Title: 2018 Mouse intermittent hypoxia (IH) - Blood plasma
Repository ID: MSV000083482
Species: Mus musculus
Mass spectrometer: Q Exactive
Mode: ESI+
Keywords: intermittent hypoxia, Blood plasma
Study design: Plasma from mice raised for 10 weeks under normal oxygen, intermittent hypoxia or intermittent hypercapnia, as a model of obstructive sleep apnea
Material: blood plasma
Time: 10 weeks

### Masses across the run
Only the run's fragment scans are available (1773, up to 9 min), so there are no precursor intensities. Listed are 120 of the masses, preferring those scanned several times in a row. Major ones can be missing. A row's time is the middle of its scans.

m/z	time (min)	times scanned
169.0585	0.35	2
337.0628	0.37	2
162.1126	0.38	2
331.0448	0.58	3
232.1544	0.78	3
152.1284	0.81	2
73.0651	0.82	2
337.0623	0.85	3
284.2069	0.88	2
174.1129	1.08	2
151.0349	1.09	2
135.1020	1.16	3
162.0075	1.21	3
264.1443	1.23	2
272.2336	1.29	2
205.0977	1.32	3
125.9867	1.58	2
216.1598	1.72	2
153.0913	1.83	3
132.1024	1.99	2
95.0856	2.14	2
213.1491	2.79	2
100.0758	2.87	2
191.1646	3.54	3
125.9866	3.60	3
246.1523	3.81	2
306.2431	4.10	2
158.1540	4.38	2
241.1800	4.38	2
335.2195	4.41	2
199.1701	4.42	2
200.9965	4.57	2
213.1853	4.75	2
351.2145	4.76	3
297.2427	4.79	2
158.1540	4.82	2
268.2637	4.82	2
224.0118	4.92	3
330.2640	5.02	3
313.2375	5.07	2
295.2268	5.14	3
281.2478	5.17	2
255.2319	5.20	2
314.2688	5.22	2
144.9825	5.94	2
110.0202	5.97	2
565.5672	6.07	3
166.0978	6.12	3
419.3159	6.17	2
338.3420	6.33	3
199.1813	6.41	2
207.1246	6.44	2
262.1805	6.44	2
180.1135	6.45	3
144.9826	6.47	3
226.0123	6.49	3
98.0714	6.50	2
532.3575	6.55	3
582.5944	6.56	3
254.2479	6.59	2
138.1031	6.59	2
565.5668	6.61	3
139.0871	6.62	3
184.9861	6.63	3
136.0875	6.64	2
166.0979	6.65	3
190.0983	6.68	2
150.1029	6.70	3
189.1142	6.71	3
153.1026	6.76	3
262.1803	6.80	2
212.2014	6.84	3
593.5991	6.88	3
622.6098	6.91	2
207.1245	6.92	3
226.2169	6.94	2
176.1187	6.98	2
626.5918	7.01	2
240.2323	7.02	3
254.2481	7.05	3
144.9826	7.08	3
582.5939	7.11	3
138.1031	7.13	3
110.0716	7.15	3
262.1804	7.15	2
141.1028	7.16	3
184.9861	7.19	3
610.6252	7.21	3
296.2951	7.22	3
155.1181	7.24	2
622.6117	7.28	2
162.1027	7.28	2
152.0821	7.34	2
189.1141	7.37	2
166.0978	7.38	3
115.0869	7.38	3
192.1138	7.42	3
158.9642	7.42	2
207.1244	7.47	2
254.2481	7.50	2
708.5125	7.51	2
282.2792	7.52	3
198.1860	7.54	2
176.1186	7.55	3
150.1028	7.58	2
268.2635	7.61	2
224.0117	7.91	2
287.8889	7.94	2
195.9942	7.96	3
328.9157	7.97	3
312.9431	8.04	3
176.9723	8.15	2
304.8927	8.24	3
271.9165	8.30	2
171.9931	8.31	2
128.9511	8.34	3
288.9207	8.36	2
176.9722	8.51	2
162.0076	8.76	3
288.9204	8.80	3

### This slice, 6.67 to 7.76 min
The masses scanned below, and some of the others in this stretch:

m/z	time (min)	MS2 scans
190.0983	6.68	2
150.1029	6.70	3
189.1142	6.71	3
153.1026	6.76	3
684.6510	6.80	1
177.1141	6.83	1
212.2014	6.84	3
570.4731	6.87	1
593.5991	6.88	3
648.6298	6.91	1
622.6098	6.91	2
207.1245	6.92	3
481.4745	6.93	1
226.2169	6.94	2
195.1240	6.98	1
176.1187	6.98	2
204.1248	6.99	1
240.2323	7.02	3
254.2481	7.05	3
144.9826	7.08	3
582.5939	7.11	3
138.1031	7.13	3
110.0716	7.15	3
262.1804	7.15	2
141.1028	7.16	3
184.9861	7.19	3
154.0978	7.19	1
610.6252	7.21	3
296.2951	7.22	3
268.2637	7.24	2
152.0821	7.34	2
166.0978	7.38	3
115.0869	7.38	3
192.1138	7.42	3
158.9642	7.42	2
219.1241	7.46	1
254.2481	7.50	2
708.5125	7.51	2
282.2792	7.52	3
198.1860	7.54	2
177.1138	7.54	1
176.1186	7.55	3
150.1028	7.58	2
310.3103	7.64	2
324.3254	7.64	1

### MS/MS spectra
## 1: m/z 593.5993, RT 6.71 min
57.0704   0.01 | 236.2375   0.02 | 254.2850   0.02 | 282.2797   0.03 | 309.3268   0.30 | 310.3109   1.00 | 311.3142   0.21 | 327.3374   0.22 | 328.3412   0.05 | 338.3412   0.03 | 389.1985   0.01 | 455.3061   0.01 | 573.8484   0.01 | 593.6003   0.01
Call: Likely CCCCCCCCCCCCCCCCCC(=O)NCCNC(=O)CCCCCCCCCCCCCCCCC or a close isomer (C38H76N2O2, [M+H]+). Likely class: Fatty Acyls.
Assigned peaks:
  593.6003 = precursor
  327.3374 = C20H43N2O+
  310.3109 = C20H40NO+
  309.3268 = C20H41N2+

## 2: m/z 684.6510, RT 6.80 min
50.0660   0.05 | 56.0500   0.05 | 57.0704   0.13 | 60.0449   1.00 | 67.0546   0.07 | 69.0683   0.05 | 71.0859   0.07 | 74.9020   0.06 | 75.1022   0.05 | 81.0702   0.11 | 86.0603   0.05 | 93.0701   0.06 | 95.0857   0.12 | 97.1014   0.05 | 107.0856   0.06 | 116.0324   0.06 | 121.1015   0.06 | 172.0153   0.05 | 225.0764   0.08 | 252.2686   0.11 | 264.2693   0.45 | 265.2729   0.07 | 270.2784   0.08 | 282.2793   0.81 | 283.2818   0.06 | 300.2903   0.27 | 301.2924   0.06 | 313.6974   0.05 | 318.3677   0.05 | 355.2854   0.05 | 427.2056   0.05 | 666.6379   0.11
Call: Ion C42H86NO5+, likely [M+H]+ of C42H85NO5; structure open.
Assigned peaks:
  666.6379 = C42H84NO4+ (H2O lost)
  355.2854 = C21H39O4+
  300.2903 = C18H38NO2+
  282.2793 = C18H36NO+
  264.2693 = C18H34N+
  252.2686 = C17H34N+
  121.1015 = C9H13+
  107.0856 = C8H11+
  97.1014 = C7H13+
  95.0857 = C7H11+
  93.0701 = C7H9+
  86.0603 = C4H8NO+
  81.0702 = C6H9+
  71.0859 = C5H11+
  67.0546 = C5H7+
  60.0449 = C2H6NO+
  57.0704 = C4H9+
  56.0500 = C3H6N+

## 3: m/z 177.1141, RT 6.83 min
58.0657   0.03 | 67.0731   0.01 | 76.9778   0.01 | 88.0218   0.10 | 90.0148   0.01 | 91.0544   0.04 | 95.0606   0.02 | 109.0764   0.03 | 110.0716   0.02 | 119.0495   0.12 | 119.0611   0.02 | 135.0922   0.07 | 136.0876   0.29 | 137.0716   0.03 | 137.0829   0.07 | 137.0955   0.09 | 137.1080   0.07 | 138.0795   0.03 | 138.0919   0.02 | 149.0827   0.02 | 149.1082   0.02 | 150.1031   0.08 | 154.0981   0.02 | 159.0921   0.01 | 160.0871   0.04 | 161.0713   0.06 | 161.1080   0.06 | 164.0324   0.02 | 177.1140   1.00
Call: The ion is C9H13N4+.
Assigned peaks:
  177.1140 = precursor
  160.0871 = C9H10N3+ (NH3 lost)
  150.1031 = C8H12N3+ (HCN lost)
  149.0827 = C7H9N4+ (C2H4 lost)
  137.1080 = C8H13N2+ (CN2 lost)
  137.0955 = C7H11N3+•
  137.0829 = C6H9N4+ (C3H4 lost)
  136.0876 = C7H10N3+ (C2H3N lost)
  135.0922 = C8H11N2+ (CH2N2 lost)
  119.0611 = C7H7N2+ (C2H6N2 lost)
  110.0716 = C5H8N3+ (C4H5N lost)
  109.0764 = C6H9N2+ (C3H4N2 lost)
  95.0606 = C5H7N2+ (C4H6N2 lost)
  91.0544 = C7H7+ (C2H6N4 lost)
  58.0657 = C3H8N+

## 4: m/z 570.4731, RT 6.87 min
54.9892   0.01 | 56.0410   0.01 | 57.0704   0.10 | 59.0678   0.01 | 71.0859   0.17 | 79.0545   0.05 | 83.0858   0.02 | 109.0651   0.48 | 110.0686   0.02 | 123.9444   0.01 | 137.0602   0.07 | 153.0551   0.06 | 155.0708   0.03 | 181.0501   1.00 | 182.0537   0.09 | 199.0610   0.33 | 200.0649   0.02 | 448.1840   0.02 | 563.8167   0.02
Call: Ion C33H64NO6+, likely [M+NH4]+ of C33H60O6; structure open.
Assigned peaks:
  199.0610 = C9H11O5+
  181.0501 = C9H9O4+
  153.0551 = C8H9O3+
  137.0602 = C8H9O2+
  109.0651 = C7H9O+
  79.0545 = C6H7+
  71.0859 = C5H11+
  57.0704 = C4H9+
Candidates for C33H60O6 [M+NH4]+, with the chance of each:
  0.19 tris(2-ethylhexyl) cyclohexane-1,2,4-tricarboxylate, CCCCC(CC)COC(=O)C1CCC(C(=O)OCC(CC)CCCC)C(C(=O)OCC(CC)CCCC)C1
  0.05 tris(2-ethylhexyl) cyclohexane-1,2,3-tricarboxylate, CCCCC(CC)COC(=O)C1CCCC(C(=O)OCC(CC)CCCC)C1C(=O)OCC(CC)CCCC
  0.05 tris(2-ethylhexyl) cyclohexane-1,3,5-tricarboxylate, CCCCC(CC)COC(=O)C1CC(C(=O)OCC(CC)CCCC)CC(C(=O)OCC(CC)CCCC)C1
  0.04 tris(6-methylheptyl) cyclohexane-1,2,4-tricarboxylate, CC(C)CCCCCOC(=O)C1CCC(C(=O)OCCCCCC(C)C)C(C(=O)OCCCCCC(C)C)C1
  0.04 trioctyl cyclohexane-1,2,4-tricarboxylate, CCCCCCCCOC(=O)C1CCC(C(=O)OCCCCCCCC)C(C(=O)OCCCCCCCC)C1
  0.63 none of these

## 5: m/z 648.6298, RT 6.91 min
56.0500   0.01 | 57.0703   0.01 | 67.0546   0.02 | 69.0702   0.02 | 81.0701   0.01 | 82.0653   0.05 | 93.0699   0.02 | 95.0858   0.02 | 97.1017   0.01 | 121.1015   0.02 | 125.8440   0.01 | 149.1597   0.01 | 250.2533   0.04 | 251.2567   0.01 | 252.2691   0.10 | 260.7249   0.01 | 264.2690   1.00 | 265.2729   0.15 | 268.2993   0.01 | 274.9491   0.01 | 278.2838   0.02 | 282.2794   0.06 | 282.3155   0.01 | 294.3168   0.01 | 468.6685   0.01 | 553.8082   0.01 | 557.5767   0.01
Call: Level 3: Cer 18:1;O2/24:1 | C42H81NO3 | [M+H]+. Double-bond positions are not determined.
Assigned peaks:
  282.2794 = C18H36NO+
  264.2690 = C18H34N+
  252.2691 = C17H34N+
  250.2533 = C17H32N+
  82.0653 = C5H8N+

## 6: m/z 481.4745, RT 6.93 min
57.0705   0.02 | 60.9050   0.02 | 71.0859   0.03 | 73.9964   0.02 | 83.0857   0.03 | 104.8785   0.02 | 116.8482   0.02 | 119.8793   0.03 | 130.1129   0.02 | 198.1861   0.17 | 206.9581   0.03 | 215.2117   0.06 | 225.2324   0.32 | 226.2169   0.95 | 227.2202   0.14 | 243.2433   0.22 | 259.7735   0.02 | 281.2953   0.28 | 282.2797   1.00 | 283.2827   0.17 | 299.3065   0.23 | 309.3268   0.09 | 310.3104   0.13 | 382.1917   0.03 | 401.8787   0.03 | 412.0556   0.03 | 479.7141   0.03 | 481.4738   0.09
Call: Ion C30H61N2O2+, likely [M+H]+ of C30H60N2O2; structure open.
Assigned peaks:
  481.4738 = precursor
  310.3104 = C20H40NO+
  309.3268 = C20H41N2+
  299.3065 = C18H39N2O+
  282.2797 = C18H36NO+
  281.2953 = C18H37N2+
  243.2433 = C14H31N2O+
  226.2169 = C14H28NO+
  225.2324 = C14H29N2+
  215.2117 = C12H27N2O+
  198.1861 = C12H24NO+
Candidates for C30H60N2O2 [M+H]+, with the chance of each:
  0.18 CCCCCCCCCCCCCCCC(=O)NCCNC(=O)CCCCCCCCCCC (in silico)
  0.82 none of these

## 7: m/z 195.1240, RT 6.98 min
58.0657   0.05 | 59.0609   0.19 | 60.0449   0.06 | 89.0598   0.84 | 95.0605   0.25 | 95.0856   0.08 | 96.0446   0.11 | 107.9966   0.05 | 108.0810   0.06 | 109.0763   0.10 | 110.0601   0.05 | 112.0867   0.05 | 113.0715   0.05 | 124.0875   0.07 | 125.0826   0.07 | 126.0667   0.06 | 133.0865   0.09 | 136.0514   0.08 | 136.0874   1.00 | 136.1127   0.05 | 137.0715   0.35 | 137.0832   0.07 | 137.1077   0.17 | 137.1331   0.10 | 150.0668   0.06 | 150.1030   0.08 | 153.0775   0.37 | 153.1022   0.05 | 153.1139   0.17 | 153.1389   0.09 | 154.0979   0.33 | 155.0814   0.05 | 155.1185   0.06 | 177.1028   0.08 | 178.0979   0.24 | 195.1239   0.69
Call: The ion is C9H15N4O+. This ion alone may not settle the call.
Assigned peaks:
  195.1239 = precursor
  178.0979 = C9H12N3O+ (NH3 lost)
  155.1185 = C8H15N2O+ (CN2 lost)
  154.0979 = C7H12N3O+ (C2H3N lost)
  153.1139 = C7H13N4+ (C2H2O lost)
  153.1022 = C8H13N2O+ (CH2N2 lost)
  153.0775 = C6H9N4O+ (C3H6 lost)
  150.1030 = C8H12N3+ (CH3NO lost)
  150.0668 = C7H8N3O+ (C2H7N lost)
  137.1077 = C8H13N2+ (CH2N2O lost)
  137.0832 = C6H9N4+ (C3H6O lost)
  137.0715 = C7H9N2O+ (C2H6N2 lost)
  136.0874 = C7H10N3+ (C2H5NO lost)
  136.0514 = C6H6N3O+ (C3H9N lost)
  126.0667 = C5H8N3O+ (C4H7N lost)
  125.0826 = C5H9N4+ (C4H6O lost)
  124.0875 = C6H10N3+ (C3H5NO lost)
  113.0715 = C5H9N2O+ (C4H6N2 lost)
  112.0867 = C5H10N3+ (C4H5NO lost)
  110.0601 = C6H8NO+ (C3H7N3 lost)
  109.0763 = C6H9N2+ (C3H6N2O lost)
  108.0810 = C7H10N+ (C2H5N3O lost)
  96.0446 = C5H6NO+ (C4H9N3 lost)
  95.0856 = C7H11+
  95.0605 = C5H7N2+
  60.0449 = C2H6NO+
  59.0609 = C2H7N2+
  58.0657 = C3H8N+

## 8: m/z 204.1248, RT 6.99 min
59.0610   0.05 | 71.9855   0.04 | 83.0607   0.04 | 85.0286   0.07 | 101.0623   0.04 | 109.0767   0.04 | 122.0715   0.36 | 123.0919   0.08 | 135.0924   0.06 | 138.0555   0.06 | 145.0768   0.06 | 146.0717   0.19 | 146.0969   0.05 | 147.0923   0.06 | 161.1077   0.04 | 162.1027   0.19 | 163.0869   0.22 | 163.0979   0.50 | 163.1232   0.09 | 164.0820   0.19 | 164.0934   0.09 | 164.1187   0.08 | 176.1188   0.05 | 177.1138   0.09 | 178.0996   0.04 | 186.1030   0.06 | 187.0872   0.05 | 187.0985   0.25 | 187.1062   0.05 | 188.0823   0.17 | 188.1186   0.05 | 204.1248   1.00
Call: The ion is C10H14N5+.
Assigned peaks:
  204.1248 = precursor
  187.0985 = C10H11N4+ (NH3 lost)
  164.1187 = C9H14N3+ (CN2 lost)
  164.0934 = C7H10N5+ (C3H4 lost)
  163.0979 = C8H11N4+ (C2H3N lost)
  162.1027 = C9H12N3+ (CH2N2 lost)
  147.0923 = C9H11N2+ (CH3N3 lost)
  146.0717 = C8H8N3+ (C2H6N2 lost)
  145.0768 = C9H9N2+ (CH5N3 lost)
  135.0924 = C8H11N2+ (C2H3N3 lost)
  123.0919 = C7H11N2+ (C3H3N3 lost)
  122.0715 = C6H8N3+ (C4H6N2 lost)
  109.0767 = C6H9N2+ (C4H5N3 lost)
  83.0607 = C4H7N2+
  59.0610 = C2H7N2+

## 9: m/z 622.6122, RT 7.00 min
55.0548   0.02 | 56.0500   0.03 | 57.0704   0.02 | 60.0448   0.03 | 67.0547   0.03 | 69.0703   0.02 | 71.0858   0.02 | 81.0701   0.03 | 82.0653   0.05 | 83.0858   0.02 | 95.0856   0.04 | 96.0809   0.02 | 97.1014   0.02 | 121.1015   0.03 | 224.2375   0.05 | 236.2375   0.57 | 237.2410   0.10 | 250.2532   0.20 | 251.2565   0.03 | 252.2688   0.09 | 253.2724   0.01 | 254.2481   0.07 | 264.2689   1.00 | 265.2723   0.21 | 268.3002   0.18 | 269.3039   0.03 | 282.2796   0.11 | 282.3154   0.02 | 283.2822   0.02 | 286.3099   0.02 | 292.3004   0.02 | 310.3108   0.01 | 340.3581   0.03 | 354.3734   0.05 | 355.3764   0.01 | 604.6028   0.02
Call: Level 3: Cer 40:1;O2 | C40H79NO3 | [M+H]+.
Assigned peaks:
  354.3734 = C23H48NO+
  282.2796 = C18H36NO+
  268.3002 = C18H38N+
  264.2689 = C18H34N+
  254.2481 = C16H32NO+
  252.2688 = C17H34N+
  250.2532 = C17H32N+
  236.2375 = C16H30N+
  224.2375 = C15H30N+
  95.0856 = C7H11+
  82.0653 = C5H8N+

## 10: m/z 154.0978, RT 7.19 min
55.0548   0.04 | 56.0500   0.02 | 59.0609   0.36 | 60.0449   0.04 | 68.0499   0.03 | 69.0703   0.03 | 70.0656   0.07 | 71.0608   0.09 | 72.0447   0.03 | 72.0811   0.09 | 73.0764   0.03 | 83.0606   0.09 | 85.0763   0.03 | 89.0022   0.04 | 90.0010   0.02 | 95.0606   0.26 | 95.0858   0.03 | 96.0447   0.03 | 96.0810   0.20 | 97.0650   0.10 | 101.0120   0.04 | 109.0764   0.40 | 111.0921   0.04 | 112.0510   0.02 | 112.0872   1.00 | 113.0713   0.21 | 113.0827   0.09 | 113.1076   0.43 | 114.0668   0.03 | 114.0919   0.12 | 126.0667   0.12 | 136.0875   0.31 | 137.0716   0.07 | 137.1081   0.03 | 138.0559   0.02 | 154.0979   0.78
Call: The ion is C7H12N3O+.
Assigned peaks:
  154.0979 = precursor
  137.0716 = C7H9N2O+ (NH3 lost)
  136.0875 = C7H10N3+ (H2O lost)
  126.0667 = C5H8N3O+ (C2H4 lost)
  114.0919 = C6H12NO+ (CN2 lost)
  113.0713 = C5H9N2O+ (C2H3N lost)
  112.0872 = C5H10N3+ (C2H2O lost)
  109.0764 = C6H9N2+ (CH3NO lost)
  97.0650 = C6H9O+ (CH3N3 lost)
  96.0810 = C6H10N+ (CH2N2O lost)
  95.0606 = C5H7N2+ (C2H5NO lost)
  83.0606 = C4H7N2+ (C3H5NO lost)
  72.0811 = C4H10N+ (C3H2N2O lost)
  71.0608 = C3H7N2+ (C4H5NO lost)
  70.0656 = C4H8N+ (C3H4N2O lost)
  59.0609 = C2H7N2+ (C5H5NO lost)
  55.0548 = C4H7+ (C3H5N3O lost)

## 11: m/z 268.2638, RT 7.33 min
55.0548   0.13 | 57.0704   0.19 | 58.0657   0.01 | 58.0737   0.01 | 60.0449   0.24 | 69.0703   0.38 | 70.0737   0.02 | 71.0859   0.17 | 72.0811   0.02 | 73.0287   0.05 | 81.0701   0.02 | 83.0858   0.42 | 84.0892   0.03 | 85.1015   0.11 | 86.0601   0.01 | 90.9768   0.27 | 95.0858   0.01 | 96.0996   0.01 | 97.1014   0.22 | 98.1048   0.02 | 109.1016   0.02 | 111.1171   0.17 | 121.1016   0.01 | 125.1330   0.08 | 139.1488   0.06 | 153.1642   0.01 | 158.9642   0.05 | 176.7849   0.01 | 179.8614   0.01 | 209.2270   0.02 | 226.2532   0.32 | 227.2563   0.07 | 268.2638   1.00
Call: Ion formula probably C17H34NO+.
Assigned peaks:
  268.2638 = precursor
  226.2532 = C15H32N+ (C2H2O lost)
  209.2270 = C15H29+ (C2H5NO lost)
  139.1488 = C10H19+
  125.1330 = C9H17+
  111.1171 = C8H15+
  97.1014 = C7H13+
  85.1015 = C6H13+
  83.0858 = C6H11+
  81.0701 = C6H9+
  72.0811 = C4H10N+
  71.0859 = C5H11+
  69.0703 = C5H9+
  60.0449 = C2H6NO+
  57.0704 = C4H9+
  55.0548 = C4H7+

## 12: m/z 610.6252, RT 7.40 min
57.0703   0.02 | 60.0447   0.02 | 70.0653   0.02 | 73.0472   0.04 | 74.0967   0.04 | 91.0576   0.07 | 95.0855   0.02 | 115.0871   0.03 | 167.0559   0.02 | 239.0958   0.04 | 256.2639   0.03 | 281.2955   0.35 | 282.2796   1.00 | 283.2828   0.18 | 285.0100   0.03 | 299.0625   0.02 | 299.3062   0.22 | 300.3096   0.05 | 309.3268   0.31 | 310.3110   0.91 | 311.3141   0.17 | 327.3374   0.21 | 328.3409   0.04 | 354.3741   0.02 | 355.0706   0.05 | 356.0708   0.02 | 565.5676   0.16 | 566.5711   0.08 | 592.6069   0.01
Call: The ion is C38H80N3O2+. This ion alone may not settle the call.
Assigned peaks:
  565.5676 = C36H73N2O2+ (C2H7N lost)
  327.3374 = C20H43N2O+
  310.3110 = C20H40NO+
  309.3268 = C20H41N2+
  299.3062 = C18H39N2O+
  282.2796 = C18H36NO+
  281.2955 = C18H37N2+
  74.0967 = C4H12N+

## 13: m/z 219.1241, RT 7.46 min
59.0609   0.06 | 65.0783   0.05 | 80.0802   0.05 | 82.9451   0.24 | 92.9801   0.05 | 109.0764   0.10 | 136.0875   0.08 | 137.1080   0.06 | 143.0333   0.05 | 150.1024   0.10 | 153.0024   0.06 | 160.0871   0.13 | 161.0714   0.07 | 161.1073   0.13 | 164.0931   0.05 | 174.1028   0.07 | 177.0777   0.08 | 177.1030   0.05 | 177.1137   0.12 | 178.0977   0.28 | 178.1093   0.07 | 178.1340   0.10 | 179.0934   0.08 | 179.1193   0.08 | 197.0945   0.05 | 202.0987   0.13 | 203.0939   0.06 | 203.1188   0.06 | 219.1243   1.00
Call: The ion is C11H15N4O+.
Assigned peaks:
  219.1243 = precursor
  203.0939 = C10H11N4O+ (CH4 lost)
  202.0987 = C11H12N3O+ (NH3 lost)
  179.0934 = C8H11N4O+ (C3H4 lost)
  178.0977 = C9H12N3O+ (C2H3N lost)
  177.1030 = C10H13N2O+ (CH2N2 lost)
  177.0777 = C8H9N4O+ (C3H6 lost)
  174.1028 = C10H12N3+ (CH3NO lost)
  161.1073 = C10H13N2+ (CH2N2O lost)
  161.0714 = C9H9N2O+ (C2H6N2 lost)
  160.0871 = C9H10N3+ (C2H5NO lost)
  150.1024 = C8H12N3+ (C3H3NO lost)
  137.1080 = C8H13N2+ (C3H2N2O lost)
  136.0875 = C7H10N3+ (C4H5NO lost)
  109.0764 = C6H9N2+
  59.0609 = C2H7N2+

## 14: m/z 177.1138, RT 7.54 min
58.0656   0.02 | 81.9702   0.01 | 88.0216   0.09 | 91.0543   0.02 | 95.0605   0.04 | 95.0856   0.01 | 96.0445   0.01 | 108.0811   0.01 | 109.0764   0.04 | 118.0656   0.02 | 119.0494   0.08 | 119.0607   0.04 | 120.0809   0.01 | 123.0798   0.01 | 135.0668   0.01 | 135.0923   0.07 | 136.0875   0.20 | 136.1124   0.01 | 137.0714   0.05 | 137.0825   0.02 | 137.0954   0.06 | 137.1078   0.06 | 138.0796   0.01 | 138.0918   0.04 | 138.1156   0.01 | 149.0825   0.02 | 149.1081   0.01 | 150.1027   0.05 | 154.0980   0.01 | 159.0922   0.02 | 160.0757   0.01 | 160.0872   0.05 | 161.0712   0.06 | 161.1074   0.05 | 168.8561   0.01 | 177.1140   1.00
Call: Ion formula probably C9H13N4+.
Assigned peaks:
  177.1140 = precursor
  160.0872 = C9H10N3+ (NH3 lost)
  150.1027 = C8H12N3+ (HCN lost)
  149.0825 = C7H9N4+ (C2H4 lost)
  137.1078 = C8H13N2+ (CN2 lost)
  137.0954 = C7H11N3+•
  137.0825 = C6H9N4+ (C3H4 lost)
  136.0875 = C7H10N3+ (C2H3N lost)
  135.0923 = C8H11N2+ (CH2N2 lost)
  135.0668 = C6H7N4+ (C3H6 lost)
  120.0809 = C8H10N+ (CH3N3 lost)
  119.0607 = C7H7N2+ (C2H6N2 lost)
  118.0656 = C8H8N+ (CH5N3 lost)
  109.0764 = C6H9N2+ (C3H4N2 lost)
  108.0811 = C7H10N+ (C2H3N3 lost)
  95.0856 = C7H11+ (C2H2N4 lost)
  95.0605 = C5H7N2+ (C4H6N2 lost)
  91.0543 = C7H7+ (C2H6N4 lost)
  58.0656 = C3H8N+

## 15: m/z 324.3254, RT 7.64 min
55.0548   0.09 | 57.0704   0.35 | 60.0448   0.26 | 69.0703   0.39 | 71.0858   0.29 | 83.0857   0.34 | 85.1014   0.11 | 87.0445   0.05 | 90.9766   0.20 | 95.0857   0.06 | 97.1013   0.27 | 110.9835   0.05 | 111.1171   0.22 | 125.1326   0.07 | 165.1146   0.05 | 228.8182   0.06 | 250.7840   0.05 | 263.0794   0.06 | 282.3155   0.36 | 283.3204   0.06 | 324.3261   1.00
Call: Ion formula probably C21H42NO+.
Assigned peaks:
  324.3261 = precursor
  282.3155 = C19H40N+ (C2H2O lost)
  125.1326 = C9H17+
  111.1171 = C8H15+
  97.1013 = C7H13+
  95.0857 = C7H11+
  85.1014 = C6H13+
  83.0857 = C6H11+
  71.0858 = C5H11+
  69.0703 = C5H9+
  60.0448 = C2H6NO+
  57.0704 = C4H9+
  55.0548 = C4H7+
Candidates for C21H41NO [M+H]+, with the chance of each:
  0.11 CCCCCCCCC=CCCCCCCCCCNC(C)=O (in silico)
  0.89 none of these

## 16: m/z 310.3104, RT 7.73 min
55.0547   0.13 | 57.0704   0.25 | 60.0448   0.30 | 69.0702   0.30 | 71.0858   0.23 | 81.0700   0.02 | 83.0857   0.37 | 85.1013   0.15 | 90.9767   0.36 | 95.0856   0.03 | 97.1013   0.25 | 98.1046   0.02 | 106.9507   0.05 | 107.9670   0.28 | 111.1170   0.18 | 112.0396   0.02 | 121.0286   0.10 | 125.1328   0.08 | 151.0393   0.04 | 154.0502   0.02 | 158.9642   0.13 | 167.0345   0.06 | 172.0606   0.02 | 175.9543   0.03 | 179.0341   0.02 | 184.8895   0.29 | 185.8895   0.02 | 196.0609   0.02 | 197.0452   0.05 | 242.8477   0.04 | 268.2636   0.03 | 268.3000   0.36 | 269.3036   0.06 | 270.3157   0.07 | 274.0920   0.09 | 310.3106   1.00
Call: Ion C20H40NO+, likely [M+H]+ of C20H39NO; structure open.
Assigned peaks:
  310.3106 = precursor
  268.3000 = C18H38N+ (C2H2O lost)
  268.2636 = C17H34NO+ (C3H6 lost)
  125.1328 = C9H17+
  111.1170 = C8H15+
  97.1013 = C7H13+
  95.0856 = C7H11+
  85.1013 = C6H13+
  83.0857 = C6H11+
  81.0700 = C6H9+
  71.0858 = C5H11+
  69.0702 = C5H9+
  60.0448 = C2H6NO+
  57.0704 = C4H9+
  55.0547 = C4H7+
Candidates for C20H39NO [M+H]+, with the chance of each:
  0.33 N-[(Z)-octadec-9-enyl]acetamide, CCCCCCCCC=CCCCCCCCCNC(C)=O
  0.67 none of these

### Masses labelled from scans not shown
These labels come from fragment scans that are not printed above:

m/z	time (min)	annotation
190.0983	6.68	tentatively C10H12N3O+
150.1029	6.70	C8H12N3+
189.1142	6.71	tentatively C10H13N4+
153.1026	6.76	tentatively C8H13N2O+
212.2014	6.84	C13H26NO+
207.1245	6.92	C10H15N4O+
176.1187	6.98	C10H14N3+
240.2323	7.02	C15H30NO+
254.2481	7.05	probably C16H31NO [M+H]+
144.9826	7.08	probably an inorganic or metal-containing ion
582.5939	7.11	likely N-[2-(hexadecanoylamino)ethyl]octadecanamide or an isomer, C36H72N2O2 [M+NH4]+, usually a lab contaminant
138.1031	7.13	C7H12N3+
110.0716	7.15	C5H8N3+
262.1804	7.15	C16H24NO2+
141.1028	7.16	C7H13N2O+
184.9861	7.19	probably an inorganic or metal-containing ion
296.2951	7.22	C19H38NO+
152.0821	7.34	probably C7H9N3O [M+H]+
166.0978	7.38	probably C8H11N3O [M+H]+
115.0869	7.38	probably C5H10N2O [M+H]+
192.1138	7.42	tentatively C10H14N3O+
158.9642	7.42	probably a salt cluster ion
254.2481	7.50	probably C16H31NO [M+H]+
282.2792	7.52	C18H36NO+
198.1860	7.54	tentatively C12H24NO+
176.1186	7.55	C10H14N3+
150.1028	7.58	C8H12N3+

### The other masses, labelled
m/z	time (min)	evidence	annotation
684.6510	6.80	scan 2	probably C42H85NO5 [M+H]+
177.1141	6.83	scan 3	C9H13N4+
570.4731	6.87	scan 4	probably C33H60O6 [M+NH4]+
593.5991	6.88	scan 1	likely CCCCCCCCCCCCCCCCCC(=O)NCCNC(=O)CCCCCCCCCCCCCCCCC or an isomer, C38H76N2O2 [M+H]+, usually a lab contaminant
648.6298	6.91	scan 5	Cer 18:1;O2/24:1, C42H81NO3 [M+H]+
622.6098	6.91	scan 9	Cer 40:1;O2, C40H79NO3 [M+H]+
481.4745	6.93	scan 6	probably C30H60N2O2 [M+H]+
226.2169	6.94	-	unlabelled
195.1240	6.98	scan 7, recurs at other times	probably C9H15N4O+ (perhaps background, or a peak's tail)
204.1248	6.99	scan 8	C10H14N5+
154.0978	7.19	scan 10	C7H12N3O+
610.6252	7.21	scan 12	probably C38H80N3O2+
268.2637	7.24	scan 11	tentatively C17H34NO+
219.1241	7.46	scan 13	C11H15N4O+
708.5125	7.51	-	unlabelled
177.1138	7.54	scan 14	tentatively C9H13N4+
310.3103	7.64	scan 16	probably C20H39NO [M+H]+
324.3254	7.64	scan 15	tentatively C21H42NO+